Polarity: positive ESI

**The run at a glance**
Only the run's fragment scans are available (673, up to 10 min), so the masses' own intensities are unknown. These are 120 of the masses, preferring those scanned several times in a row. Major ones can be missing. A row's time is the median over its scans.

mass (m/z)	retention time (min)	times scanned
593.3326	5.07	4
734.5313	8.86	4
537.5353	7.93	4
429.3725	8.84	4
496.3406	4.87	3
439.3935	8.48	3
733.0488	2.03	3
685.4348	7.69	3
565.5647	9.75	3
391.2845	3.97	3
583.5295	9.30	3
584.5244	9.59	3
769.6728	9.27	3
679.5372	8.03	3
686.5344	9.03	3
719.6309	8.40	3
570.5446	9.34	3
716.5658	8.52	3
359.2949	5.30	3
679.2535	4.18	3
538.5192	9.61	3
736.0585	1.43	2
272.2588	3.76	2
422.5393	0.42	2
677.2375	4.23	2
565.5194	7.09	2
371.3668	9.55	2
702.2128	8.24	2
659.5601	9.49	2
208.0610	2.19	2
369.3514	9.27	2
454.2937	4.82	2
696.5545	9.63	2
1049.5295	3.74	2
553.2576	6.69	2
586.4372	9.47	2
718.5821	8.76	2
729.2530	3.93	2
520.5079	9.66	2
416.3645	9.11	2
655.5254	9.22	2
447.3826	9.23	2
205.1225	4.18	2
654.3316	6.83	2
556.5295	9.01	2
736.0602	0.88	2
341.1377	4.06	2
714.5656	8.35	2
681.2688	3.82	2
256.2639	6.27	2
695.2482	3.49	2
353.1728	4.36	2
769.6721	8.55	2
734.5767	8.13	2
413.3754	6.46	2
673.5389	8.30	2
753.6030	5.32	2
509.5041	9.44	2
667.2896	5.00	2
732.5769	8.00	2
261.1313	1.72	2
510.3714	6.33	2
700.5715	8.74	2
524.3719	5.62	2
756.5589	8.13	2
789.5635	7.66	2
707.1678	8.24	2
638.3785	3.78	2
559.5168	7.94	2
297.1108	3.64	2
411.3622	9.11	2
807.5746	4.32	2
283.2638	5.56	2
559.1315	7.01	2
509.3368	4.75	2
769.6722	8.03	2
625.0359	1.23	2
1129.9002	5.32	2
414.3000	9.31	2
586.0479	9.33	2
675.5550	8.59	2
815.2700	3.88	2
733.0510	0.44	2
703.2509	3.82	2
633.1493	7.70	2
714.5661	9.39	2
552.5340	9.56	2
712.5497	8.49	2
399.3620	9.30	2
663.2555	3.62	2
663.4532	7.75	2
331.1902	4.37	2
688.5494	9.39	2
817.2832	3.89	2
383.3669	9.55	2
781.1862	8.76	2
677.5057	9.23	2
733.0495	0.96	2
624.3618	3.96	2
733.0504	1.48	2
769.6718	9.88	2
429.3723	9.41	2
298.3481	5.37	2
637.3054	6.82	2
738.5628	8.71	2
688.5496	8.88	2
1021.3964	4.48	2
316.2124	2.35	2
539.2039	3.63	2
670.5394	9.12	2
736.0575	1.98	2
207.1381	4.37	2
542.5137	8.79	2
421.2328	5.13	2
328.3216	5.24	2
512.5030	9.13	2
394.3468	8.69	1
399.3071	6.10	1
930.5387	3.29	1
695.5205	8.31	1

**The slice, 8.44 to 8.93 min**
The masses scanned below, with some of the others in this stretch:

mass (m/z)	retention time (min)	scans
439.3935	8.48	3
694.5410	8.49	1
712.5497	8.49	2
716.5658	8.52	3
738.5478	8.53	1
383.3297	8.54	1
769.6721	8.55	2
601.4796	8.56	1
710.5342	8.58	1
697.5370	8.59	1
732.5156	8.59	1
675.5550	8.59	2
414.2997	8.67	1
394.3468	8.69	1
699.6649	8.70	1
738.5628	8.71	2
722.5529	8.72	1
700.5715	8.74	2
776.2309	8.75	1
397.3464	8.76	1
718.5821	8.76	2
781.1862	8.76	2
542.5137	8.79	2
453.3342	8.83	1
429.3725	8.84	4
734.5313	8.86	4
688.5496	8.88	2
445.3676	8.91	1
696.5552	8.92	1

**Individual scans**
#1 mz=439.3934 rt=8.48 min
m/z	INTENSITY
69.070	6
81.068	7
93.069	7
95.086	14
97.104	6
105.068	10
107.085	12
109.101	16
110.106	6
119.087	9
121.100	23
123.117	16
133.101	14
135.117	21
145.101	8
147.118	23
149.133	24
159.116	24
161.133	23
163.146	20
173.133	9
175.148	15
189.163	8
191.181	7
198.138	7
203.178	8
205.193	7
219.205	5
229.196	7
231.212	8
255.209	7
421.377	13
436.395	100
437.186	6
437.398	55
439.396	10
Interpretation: Ion formula C31H51O+; adduct and structure open. A better scan would help confirm this.

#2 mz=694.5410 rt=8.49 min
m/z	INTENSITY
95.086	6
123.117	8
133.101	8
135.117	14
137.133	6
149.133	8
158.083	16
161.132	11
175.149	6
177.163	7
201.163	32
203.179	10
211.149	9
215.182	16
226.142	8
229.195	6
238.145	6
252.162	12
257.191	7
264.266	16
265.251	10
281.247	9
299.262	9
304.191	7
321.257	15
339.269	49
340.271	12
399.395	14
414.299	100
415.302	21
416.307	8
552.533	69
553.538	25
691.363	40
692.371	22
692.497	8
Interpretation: Ion formula probably C44H72NO5+. Confidence 0.80.
Peak formulas, by exact mass: m/z 414.299 C26H40NO3+ | m/z 339.269 C24H35O+ | m/z 321.257 C24H33+ | m/z 304.191 C18H26NO3+ | m/z 281.247 C18H33O2+ | m/z 257.191 C18H25O+ | m/z 238.145 C13H20NO3+ | m/z 229.195 C17H25+ | m/z 211.149 C16H19+ | m/z 203.179 C15H23+ | m/z 201.163 C15H21+ | m/z 175.149 C13H19+ | m/z 161.132 C12H17+ | m/z 149.133 C11H17+ | m/z 137.133 C10H17+ | m/z 135.117 C10H15+ | m/z 133.101 C10H13+ | m/z 123.117 C9H15+ | m/z 95.086 C7H11+

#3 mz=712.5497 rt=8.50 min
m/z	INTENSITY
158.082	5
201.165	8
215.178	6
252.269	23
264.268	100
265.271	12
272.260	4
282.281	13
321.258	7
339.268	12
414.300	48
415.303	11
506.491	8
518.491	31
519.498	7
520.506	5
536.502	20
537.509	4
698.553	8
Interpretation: Ion formula probably C44H74NO6+. Confidence 0.69.
Peak formulas, by exact mass: m/z 536.502 C34H66NO3+ | m/z 520.506 C34H66NO2+ | m/z 518.491 C34H64NO2+ | m/z 506.491 C33H64NO2+ | m/z 414.300 C26H40NO3+ | m/z 339.268 C24H35O+ | m/z 321.258 C24H33+ | m/z 282.281 C18H36NO+ | m/z 272.260 C16H34NO2+ | m/z 264.268 C18H34N+ | m/z 252.269 C17H34N+ | m/z 201.165 C15H21+ | m/z 158.082 C7H12NO3+
Ranked candidates for C44H73NO6 [M+H]+: CCCCCC=CCC=CCCCCCCCC(=O)OC1CCC2(C)C(CCC3C2CC(O)C2(C)C(C(C)CCC(=O)NCC(=O)O)CCC32)C1, p=40% | other, p=60%

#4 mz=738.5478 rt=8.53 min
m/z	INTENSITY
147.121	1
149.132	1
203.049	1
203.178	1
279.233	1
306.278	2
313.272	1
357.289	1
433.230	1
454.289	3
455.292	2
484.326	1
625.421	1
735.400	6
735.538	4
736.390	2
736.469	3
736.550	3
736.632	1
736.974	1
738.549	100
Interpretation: Ion formula probably C40H77NNaO9+. This ion alone may not settle the call.

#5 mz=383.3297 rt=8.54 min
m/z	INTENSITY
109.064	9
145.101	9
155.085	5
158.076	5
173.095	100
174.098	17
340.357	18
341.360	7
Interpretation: Ion formula probably C27H43O+. Confidence 0.88. Class: Steroids and steroid derivatives. A better scan would help confirm this.
Peak formulas, by exact mass: m/z 173.095 C12H13O+ | m/z 155.085 C12H11+ | m/z 145.101 C11H13+ | m/z 109.064 C7H9O+
Ranked candidates for C27H42O [M+H]+: CC(C)=CCCC(C)C1CCC2C3CC=C4CC(=O)CCC4(C)C3CCC12C, p=29% | CCC(C)C=CC(C)C1CCC2C3CCC4=CC(=O)CCC4(C)C3CCC12C, p=5% | other, p=66%

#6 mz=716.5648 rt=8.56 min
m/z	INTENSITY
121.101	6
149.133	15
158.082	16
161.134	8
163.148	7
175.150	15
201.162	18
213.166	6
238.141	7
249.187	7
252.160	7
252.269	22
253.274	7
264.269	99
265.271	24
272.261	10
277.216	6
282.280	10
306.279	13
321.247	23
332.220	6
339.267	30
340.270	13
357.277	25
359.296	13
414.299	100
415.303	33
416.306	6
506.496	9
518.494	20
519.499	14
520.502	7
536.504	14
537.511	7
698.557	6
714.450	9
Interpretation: Ion formula C40H78NO9+; adduct and structure open. A better scan would help confirm this. Confidence 0.93.
Peak formulas, by exact mass: m/z 698.557 C40H76NO8+ | m/z 536.504 C34H66NO3+ | m/z 518.494 C34H64NO2+ | m/z 506.496 C33H64NO2+ | m/z 359.296 C24H39O2+ | m/z 357.277 C24H37O2+ | m/z 339.267 C24H35O+ | m/z 321.247 C23H31N+• | m/z 306.279 C20H36NO+ | m/z 282.280 C18H36NO+ | m/z 277.216 C18H29O2+ | m/z 264.269 C18H34N+ | m/z 252.269 C17H34N+ | m/z 252.160 C14H22NO3+ | m/z 163.148 C12H19+ | m/z 158.082 C7H12NO3+ | m/z 149.133 C11H17+ | m/z 121.101 C9H13+

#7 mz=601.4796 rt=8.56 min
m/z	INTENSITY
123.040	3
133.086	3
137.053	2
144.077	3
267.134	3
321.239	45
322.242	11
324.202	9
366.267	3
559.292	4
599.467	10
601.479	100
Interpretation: Ion formula probably C36H66NaO5+. This ion alone may not settle the call. Confidence 0.70.
Peak formulas, by exact mass: m/z 601.479 C36H66NaO5+ (precursor) | m/z 321.239 C18H34NaO3+

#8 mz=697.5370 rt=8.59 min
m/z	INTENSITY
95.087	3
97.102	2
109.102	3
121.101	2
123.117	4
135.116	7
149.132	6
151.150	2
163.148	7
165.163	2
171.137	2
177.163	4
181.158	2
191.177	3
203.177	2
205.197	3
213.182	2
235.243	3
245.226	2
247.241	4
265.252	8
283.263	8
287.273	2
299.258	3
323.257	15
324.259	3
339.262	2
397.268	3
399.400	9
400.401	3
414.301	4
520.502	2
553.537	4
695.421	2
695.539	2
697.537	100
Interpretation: C42H74NaO6+; most likely C42H74O6 as [M+Na]+. No structure assigned. Confidence 0.75. Class: Steroids and steroid derivatives. A better scan would help confirm this.
Peak formulas, by exact mass: m/z 697.537 C42H74NaO6+ (precursor) | m/z 553.537 C39H69O+ | m/z 520.502 C38H64+• | m/z 399.400 C29H51+ | m/z 299.258 C18H35O3+ | m/z 283.263 C18H35O2+ | m/z 265.252 C18H33O+ | m/z 247.241 C18H31+ | m/z 235.243 C17H31+ | m/z 181.158 C12H21O+ | m/z 177.163 C13H21+ | m/z 171.137 C10H19O2+ | m/z 163.148 C12H19+ | m/z 135.116 C10H15+ | m/z 123.117 C9H15+ | m/z 121.101 C9H13+ | m/z 109.102 C8H13+ | m/z 97.102 C7H13+
Ranked candidates for C42H74O6 [M+Na]+: CCCCCCC(O)CCCCCCCCCCC(=O)OC1CCC2(C)C(CCC3C2CC(O)C2(C)C(C(C)CCC(=O)O)CCC32)C1 (in silico), p=10% | CCCCCCC(O)CCCCCCCCCCC(=O)OC1CCC2(C)C(C1)CC(O)C1C2CCC2(C)C(C(C)CCC(=O)O)CCC12 (in silico), p=3% | other, p=87%

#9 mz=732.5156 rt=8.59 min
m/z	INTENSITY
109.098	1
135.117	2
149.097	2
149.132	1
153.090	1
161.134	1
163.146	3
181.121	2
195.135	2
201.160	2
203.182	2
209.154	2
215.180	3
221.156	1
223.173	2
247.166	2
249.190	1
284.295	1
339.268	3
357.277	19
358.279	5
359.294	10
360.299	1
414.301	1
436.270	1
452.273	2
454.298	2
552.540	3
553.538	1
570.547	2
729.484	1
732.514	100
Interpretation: A weak lead: PS 33:0, C39H76NO10P, [M+H-H2O]+. A better scan would help confirm this. Confidence 0.67.
Peak formulas, by exact mass: m/z 732.514 C39H75NO9P+ (precursor) | m/z 570.547 C35H72NO4+ | m/z 414.301 C19H45NO6P+ | m/z 359.294 C24H39O2+ | m/z 357.277 C24H37O2+ | m/z 284.295 C18H38NO+ | m/z 215.180 C16H23+ | m/z 209.154 C13H21O2+ | m/z 149.132 C11H17+ | m/z 149.097 C10H13O+ | m/z 135.117 C10H15+

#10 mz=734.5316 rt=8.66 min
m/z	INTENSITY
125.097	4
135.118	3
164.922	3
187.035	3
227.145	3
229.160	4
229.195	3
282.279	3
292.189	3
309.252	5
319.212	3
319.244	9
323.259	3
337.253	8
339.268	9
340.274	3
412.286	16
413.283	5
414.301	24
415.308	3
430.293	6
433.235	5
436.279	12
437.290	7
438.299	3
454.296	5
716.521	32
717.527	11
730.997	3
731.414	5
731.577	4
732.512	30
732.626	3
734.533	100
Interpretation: Ion formula probably C41H72N3O8+. Confidence 0.56.
Peak formulas, by exact mass: m/z 734.533 C41H72N3O8+ (precursor) | m/z 716.521 C41H70N3O7+ | m/z 454.296 C25H42O7+• | m/z 437.290 C25H41O6+ | m/z 436.279 C23H38N3O5+ | m/z 433.235 C23H33N2O6+ | m/z 430.293 C21H40N3O6+ | m/z 414.301 C26H40NO3+ | m/z 412.286 C26H38NO3+ | m/z 339.268 C24H35O+ | m/z 337.253 C24H33O+ | m/z 323.259 C20H35O3+ | m/z 319.244 C24H31+ | m/z 319.212 C16H31O6+ | m/z 309.252 C18H33N2O2+ | m/z 282.279 C18H36NO+ | m/z 229.195 C17H25+ | m/z 229.160 C16H21O+ | m/z 187.035 C6H7N2O5+ | m/z 135.118 C10H15+ | m/z 125.097 C8H13O+
Ranked candidates for C41H71N3O8 [M+H]+: CCCCCCCCOC(=O)CCC(C)C1CCC2C3C(OC(=O)CCN)CC4CC(OC(=O)CCN)CCC4(C)C3CC(OC(=O)CCN)C12C, p=28% | other, p=72%

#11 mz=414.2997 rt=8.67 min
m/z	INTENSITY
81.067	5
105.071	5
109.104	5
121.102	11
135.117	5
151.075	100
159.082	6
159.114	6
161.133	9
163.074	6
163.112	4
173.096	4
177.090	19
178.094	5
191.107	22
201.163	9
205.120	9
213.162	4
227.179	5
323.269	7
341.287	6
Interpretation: Ion formula probably C26H40NO3+. Confidence 0.73.
Peak formulas, by exact mass: m/z 227.179 C17H23+ | m/z 191.107 C12H15O2+ | m/z 177.090 C11H13O2+ | m/z 173.096 C12H13O+ | m/z 163.112 C11H15O+ | m/z 161.133 C12H17+ | m/z 151.075 C9H11O2+ | m/z 135.117 C10H15+ | m/z 121.102 C9H13+ | m/z 105.071 C8H9+

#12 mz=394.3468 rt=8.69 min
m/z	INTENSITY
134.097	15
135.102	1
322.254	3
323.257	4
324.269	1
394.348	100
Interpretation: Likely DODPA, CC(C)(C)CC(C)(C)c1ccc(Nc2ccc(C(C)(C)CC(C)(C)C)cc2)cc1 (C28H43N, [M+H]+). Confidence 0.71. Class: Benzene and substituted derivatives.
Peak formulas, by exact mass: m/z 394.348 C28H44N+ (precursor) | m/z 324.269 C23H34N+ | m/z 322.254 C23H32N+ | m/z 134.097 C9H12N+
Ranked candidates for C28H43N [M+H]+: DODPA, CC(C)(C)CC(C)(C)c1ccc(Nc2ccc(C(C)(C)CC(C)(C)C)cc2)cc1, p=71% | CCCCCC(C)(C)c1ccc(Nc2ccc(C(C)(C)CCCCC)cc2)cc1, p=12% | CCC(C)(C)C(C)(C)c1ccc(Nc2ccc(C(C)(C)C(C)(C)CC)cc2)cc1, p=4% | other, p=13%

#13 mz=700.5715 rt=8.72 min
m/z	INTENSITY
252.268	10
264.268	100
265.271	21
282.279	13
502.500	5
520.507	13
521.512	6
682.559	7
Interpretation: The fragments point to hexosylceramide: HexCer 18:1;O2/16:0, C40H77NO8, [M+H]+. Double-bond positions are not determined.
Peak formulas, by exact mass: m/z 682.559 C40H76NO7+ | m/z 520.507 C34H66NO2+ | m/z 502.500 C34H64NO+ | m/z 282.279 C18H36NO+ | m/z 264.268 C18H34N+ | m/z 252.268 C17H34N+

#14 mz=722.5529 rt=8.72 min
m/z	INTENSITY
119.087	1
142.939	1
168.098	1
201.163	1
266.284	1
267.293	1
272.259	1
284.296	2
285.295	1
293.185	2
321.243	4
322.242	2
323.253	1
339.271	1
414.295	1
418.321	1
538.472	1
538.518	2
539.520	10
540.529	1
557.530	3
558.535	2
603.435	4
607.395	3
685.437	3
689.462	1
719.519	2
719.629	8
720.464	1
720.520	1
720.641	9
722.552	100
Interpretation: Appears at about the same time as scan 13, and the two masses fit one molecule, C40H77NO8, as [M+H]+ there and [M+Na]+ here. That would make the ion C40H77NNaO8+.

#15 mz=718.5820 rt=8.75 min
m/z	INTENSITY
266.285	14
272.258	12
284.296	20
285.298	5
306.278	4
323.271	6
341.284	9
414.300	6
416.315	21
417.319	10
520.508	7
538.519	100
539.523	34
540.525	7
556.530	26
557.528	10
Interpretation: A weak lead: HexCer 34:0;O3, C40H79NO9, [M+H]+. A better scan would help confirm this. Confidence 0.53.
Peak formulas, by exact mass: m/z 557.528 C38H69O2+ | m/z 556.530 C34H70NO4+ | m/z 538.519 C34H68NO3+ | m/z 520.508 C34H66NO2+ | m/z 341.284 C24H37O+ | m/z 306.278 C20H36NO+ | m/z 284.296 C18H38NO+ | m/z 272.258 C16H34NO2+ | m/z 266.285 C18H36N+

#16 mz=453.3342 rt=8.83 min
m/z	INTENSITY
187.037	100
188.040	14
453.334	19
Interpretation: Ion formula probably C28H46NaO3+. Confidence 0.58.
Peak formulas, by exact mass: m/z 453.334 C28H46NaO3+ (precursor) | m/z 187.037 C9H8NaO3+
Ranked candidates for C28H46O3 [M+Na]+: Cc1c(O)cc2c(c1C=O)OC(C)(CCCC(C)CCCC(C)CCCC(C)C)CC2, p=11% | Cc1cc(O)c(C=O)c2c1OC(C)(CCCC(C)CCCC(C)CCCC(C)C)CC2, p=10% | CC(=O)c1c(O)ccc2c1OC(C)(CCCC(C)CCCC(C)CCCC(C)C)CC2, p=6% | CC(=O)c1cc2c(cc1O)OC(C)(CCCC(C)CCCC(C)CCCC(C)C)CC2, p=4% | other, p=69%

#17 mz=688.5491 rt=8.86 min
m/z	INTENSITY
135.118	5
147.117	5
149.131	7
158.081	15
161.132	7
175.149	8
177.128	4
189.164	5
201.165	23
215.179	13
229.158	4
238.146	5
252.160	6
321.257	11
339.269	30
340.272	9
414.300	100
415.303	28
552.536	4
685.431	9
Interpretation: Tentatively CCCCCCCCCCCCCCCC(=O)OC1CCC2(C)C(CCC3C2CC(O)C2(C)C(C(C)CCC(=O)NCC(=O)O)CCC32)C1 or a related isomer (C42H73NO6, [M+H]+). Confidence 0.52. Class: Steroids and steroid derivatives.
Peak formulas, by exact mass: m/z 552.536 C35H70NO3+ | m/z 414.300 C26H40NO3+ | m/z 339.269 C24H35O+ | m/z 321.257 C24H33+ | m/z 252.160 C14H22NO3+ | m/z 229.158 C16H21O+ | m/z 215.179 C16H23+ | m/z 201.165 C15H21+ | m/z 189.164 C14H21+ | m/z 177.128 C12H17O+ | m/z 175.149 C13H19+ | m/z 161.132 C12H17+ | m/z 158.081 C7H12NO3+ | m/z 147.117 C11H15+ | m/z 135.118 C10H15+
Ranked candidates for C42H73NO6 [M+H]+: CCCCCCCCCCCCCCCC(=O)OC1CCC2(C)C(CCC3C2CC(O)C2(C)C(C(C)CCC(=O)NCC(=O)O)CCC32)C1, p=38% | CCCCCCCCCCCCCCCC(=O)OC1CC2C(CCC3CC(O)CCC32C)C2CCC(C(C)CCC(=O)NCC(=O)O)C12C (in silico), p=7% | CCCCCCCCCCCCCCCC(=O)OC1CC2CC(O)CCC2(C)C2CCC3(C)C(C(C)CCC(=O)NCC(=O)O)CCC3C12 (in silico), p=3% | other, p=52%

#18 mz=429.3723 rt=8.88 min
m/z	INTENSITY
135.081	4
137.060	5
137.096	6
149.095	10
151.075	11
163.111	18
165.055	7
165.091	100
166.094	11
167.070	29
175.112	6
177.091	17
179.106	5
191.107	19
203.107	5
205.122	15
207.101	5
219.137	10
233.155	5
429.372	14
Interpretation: Ion formula probably C29H49O2+. Confidence 0.58.
Peak formulas, by exact mass: m/z 429.372 C29H49O2+ (precursor) | m/z 233.155 C15H21O2+ | m/z 205.122 C13H17O2+ | m/z 203.107 C13H15O2+ | m/z 191.107 C12H15O2+ | m/z 179.106 C11H15O2+ | m/z 177.091 C11H13O2+ | m/z 175.112 C12H15O+ | m/z 165.091 C10H13O2+ | m/z 163.111 C11H15O+ | m/z 151.075 C9H11O2+ | m/z 149.095 C10H13O+ | m/z 137.096 C9H13O+ | m/z 137.060 C8H9O2+ | m/z 135.081 C9H11O+

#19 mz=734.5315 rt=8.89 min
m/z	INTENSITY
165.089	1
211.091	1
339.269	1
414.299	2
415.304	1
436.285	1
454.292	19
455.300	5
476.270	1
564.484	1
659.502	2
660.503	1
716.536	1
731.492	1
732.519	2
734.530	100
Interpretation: Tentatively CCCCCC=CCC=CCCCCCCCC(=O)OC1CCC2(C)C(CCC3C2CC(O)C2(C)C(C(C)CCC(=O)NCC(=O)O)CCC32)C1 or a related isomer (C44H73NO6, [M+Na]+). Confidence 0.65. Class: Steroids and steroid derivatives.
Peak formulas, by exact mass: m/z 734.530 C44H73NNaO6+ (precursor) | m/z 660.503 C43H66NO4+ | m/z 659.502 C42H68NaO4+ | m/z 455.300 C26H42NNaO4+• | m/z 454.292 C26H41NNaO4+ | m/z 339.269 C24H35O+ | m/z 165.089 C8H14NaO2+

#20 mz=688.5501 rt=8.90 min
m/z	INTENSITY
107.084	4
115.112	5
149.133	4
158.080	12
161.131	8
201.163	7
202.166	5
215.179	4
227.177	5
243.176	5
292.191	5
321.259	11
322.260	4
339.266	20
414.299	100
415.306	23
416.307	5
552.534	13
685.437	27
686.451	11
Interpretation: C42H74NO6+; most likely C42H73NO6 as [M+H]+. No structure assigned. Confidence 0.85. Class: Steroids and steroid derivatives. This ion alone may not settle the call.
Peak formulas, by exact mass: m/z 552.534 C35H70NO3+ | m/z 415.306 C23H43O6+ | m/z 321.259 C24H33+ | m/z 292.191 C17H26NO3+ | m/z 215.179 C16H23+ | m/z 201.163 C15H21+ | m/z 158.080 C7H12NO3+ | m/z 149.133 C11H17+ | m/z 115.112 C7H15O+

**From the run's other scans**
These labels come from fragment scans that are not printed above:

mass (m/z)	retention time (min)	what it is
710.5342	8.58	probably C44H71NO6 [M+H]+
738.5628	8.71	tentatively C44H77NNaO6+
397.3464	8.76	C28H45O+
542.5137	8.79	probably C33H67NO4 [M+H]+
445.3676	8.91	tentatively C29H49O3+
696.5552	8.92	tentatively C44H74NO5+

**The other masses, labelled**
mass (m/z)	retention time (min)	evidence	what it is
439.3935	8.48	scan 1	probably C31H51O+
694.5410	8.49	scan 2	tentatively C44H72NO5+
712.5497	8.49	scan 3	tentatively C44H74NO6+
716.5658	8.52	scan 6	probably C40H78NO9+
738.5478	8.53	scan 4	tentatively C40H77NNaO9+
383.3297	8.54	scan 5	tentatively C27H43O+
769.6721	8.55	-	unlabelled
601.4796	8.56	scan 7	tentatively C36H66NaO5+
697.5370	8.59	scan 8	probably C42H74O6 [M+Na]+
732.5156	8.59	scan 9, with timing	tentatively PS 33:0, C39H76NO10P [M+H-H2O]+, though it may just be [M+Na]+ of the molecule that gives 710.5342 (C44H71NO6)
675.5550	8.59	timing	probably [M+H]+ of the molecule that gives 697.5370 (C42H74O6)
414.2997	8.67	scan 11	tentatively C26H40NO3+
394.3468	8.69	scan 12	likely DODPA, C28H43N [M+H]+, usually a lab contaminant
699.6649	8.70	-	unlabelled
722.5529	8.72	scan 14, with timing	probably [M+Na]+ of the molecule that gives 700.5715 (HexCer 18:1;O2/16:0)
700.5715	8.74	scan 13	HexCer 18:1;O2/16:0, C40H77NO8 [M+H]+
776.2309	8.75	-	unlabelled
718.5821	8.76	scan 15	tentatively HexCer 34:0;O3, C40H79NO9 [M+H]+
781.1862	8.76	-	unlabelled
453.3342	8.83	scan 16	tentatively C28H46NaO3+
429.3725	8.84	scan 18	tentatively C29H49O2+
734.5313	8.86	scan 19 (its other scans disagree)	tentatively CCCCCC=CCC=CCCCCCCCC(=O)OC1CCC2(C)C(CCC3C2CC(O)C2(C)C(C(C)CCC(=O)NCC(=O)O)CCC32)C1 or an isomer, C44H73NO6 [M+Na]+
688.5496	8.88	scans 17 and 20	tentatively CCCCCCCCCCCCCCCC(=O)OC1CCC2(C)C(CCC3C2CC(O)C2(C)C(C(C)CCC(=O)NCC(=O)O)CCC32)C1 or an isomer, C42H73NO6 [M+H]+

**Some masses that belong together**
- At 8.59 min, 2 masses probably come from one molecule, C42H74O6: 697.5370 [M+Na]+ and 675.5550 [M+H]+.
- At 8.74 min, 2 masses probably come from one molecule, HexCer 18:1;O2/16:0 (C40H77NO8): 700.5715 [M+H]+ and 722.5529 [M+Na]+.